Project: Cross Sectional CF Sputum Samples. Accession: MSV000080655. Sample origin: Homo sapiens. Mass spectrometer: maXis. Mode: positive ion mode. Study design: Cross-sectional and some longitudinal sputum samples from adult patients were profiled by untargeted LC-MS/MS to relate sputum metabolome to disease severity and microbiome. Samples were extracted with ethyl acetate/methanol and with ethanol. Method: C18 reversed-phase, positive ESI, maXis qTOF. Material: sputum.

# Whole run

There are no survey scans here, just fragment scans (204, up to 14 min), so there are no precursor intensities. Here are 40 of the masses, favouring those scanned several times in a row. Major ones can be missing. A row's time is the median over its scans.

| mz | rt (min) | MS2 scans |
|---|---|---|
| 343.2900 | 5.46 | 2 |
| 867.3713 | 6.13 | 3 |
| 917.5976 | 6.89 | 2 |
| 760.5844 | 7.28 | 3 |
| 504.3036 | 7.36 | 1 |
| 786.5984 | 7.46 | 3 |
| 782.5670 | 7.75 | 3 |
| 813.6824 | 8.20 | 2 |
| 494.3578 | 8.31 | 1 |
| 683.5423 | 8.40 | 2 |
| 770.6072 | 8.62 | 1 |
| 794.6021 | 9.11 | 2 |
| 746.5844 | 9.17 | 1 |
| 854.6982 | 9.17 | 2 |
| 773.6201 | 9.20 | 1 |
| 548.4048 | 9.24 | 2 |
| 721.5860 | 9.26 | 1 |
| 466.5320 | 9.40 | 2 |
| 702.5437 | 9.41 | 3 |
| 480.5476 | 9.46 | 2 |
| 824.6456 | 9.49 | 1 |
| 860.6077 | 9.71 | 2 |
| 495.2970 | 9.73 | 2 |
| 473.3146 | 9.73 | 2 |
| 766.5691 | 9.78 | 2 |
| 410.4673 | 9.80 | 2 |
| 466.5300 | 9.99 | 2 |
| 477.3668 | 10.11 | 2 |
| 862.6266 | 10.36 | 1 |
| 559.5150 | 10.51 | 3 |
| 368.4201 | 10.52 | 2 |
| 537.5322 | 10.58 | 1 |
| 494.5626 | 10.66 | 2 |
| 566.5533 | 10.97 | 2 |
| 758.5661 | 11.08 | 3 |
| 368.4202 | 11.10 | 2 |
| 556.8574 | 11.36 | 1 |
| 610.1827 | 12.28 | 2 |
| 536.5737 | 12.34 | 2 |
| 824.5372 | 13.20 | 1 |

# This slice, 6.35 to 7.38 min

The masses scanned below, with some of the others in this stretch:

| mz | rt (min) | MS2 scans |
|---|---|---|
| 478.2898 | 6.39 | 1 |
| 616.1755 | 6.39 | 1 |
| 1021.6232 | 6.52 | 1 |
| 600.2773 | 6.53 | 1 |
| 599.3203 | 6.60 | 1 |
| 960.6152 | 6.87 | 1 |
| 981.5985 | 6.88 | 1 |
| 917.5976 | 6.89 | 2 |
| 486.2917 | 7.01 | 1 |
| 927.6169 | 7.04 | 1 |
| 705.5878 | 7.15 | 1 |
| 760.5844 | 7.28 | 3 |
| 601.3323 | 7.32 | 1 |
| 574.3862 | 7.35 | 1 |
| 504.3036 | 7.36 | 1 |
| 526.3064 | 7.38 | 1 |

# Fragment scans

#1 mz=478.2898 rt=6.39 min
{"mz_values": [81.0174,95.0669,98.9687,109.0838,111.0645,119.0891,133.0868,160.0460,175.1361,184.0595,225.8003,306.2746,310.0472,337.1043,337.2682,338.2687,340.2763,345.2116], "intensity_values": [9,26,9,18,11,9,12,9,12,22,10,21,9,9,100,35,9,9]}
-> Ion formula C23H45NO7P+; adduct and structure open. A better scan would help confirm this.

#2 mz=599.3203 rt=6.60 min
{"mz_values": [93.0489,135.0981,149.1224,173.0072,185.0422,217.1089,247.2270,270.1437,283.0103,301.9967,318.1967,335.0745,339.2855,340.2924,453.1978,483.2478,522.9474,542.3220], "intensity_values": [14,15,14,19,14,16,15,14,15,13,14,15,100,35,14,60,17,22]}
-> Best ion formula, uncertain: C27H52O12P+. A better scan would help confirm this.

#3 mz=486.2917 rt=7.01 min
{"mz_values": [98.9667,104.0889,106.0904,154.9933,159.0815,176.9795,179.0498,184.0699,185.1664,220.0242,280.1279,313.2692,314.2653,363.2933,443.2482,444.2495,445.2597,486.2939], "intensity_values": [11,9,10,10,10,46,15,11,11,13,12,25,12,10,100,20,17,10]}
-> Best ion formula, uncertain: C23H46NNaO6P+. A better scan would help confirm this.

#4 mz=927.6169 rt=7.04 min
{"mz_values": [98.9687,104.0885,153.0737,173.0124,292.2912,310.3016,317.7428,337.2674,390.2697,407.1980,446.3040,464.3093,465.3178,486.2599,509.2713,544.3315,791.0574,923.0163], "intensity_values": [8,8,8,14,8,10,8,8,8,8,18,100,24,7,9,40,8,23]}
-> A weak lead: LPE O-18:2, C23H46NO6P, [2M+H]+. Another ion of the same compound would help confirm this. (p = 0.60)

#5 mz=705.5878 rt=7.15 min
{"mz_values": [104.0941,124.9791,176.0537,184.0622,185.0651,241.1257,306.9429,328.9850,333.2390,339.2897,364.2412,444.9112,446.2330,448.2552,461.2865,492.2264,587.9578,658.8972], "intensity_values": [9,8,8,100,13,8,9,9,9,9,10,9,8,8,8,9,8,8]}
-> Ion formula C39H82N2O6P+; adduct and structure open. A better scan would help confirm this.

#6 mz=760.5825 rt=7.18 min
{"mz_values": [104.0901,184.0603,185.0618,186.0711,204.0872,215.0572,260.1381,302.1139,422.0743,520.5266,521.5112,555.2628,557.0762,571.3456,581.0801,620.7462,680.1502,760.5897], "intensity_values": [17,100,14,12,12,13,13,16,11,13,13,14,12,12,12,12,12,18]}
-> Best ion formula, uncertain: C42H83NO8P+. Some main peaks are unassigned, so the spectrum may be mixed.

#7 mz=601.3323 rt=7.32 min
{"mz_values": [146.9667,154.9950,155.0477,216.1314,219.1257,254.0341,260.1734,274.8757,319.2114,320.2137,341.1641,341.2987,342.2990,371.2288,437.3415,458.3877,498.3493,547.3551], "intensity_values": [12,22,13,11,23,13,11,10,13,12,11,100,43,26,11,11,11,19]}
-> A weak lead: LPI 18:0, C27H53O12P, [M+H]+. A better scan would help confirm this. (p = 0.54)

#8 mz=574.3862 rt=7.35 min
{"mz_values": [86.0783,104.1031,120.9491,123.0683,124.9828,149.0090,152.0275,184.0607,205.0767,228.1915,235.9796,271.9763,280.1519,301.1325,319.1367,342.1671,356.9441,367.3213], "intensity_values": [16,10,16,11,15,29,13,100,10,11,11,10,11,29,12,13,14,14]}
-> Best ion formula, uncertain: C30H57NO7P+. A better scan would help confirm this.

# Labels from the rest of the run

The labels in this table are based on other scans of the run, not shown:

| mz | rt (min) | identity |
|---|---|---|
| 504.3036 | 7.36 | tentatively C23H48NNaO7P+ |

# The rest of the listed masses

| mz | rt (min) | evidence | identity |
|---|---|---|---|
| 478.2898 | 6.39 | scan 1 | probably C23H45NO7P+ |
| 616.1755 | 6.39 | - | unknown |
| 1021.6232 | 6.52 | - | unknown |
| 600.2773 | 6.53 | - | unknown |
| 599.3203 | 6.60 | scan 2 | tentatively C27H52O12P+ |
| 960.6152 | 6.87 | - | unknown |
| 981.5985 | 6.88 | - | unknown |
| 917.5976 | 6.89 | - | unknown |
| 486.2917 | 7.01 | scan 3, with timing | probably [M+Na]+ of the molecule that gives 927.6169 (tentatively LPE O-18:2) |
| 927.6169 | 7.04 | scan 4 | tentatively LPE O-18:2, C23H46NO6P [2M+H]+ |
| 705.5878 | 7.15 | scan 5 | probably C39H82N2O6P+ |
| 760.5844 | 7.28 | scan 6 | tentatively C42H83NO8P+ (the spectrum may be mixed) |
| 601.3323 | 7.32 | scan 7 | tentatively LPI 18:0, C27H53O12P [M+H]+ |
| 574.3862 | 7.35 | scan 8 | tentatively C30H57NO7P+ |
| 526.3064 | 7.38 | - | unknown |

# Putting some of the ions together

- At 7.04 min, 2 masses probably come from one molecule, tentatively LPE O-18:2 (C23H46NO6P): 927.6169 [2M+H]+ and 486.2917 [M+Na]+.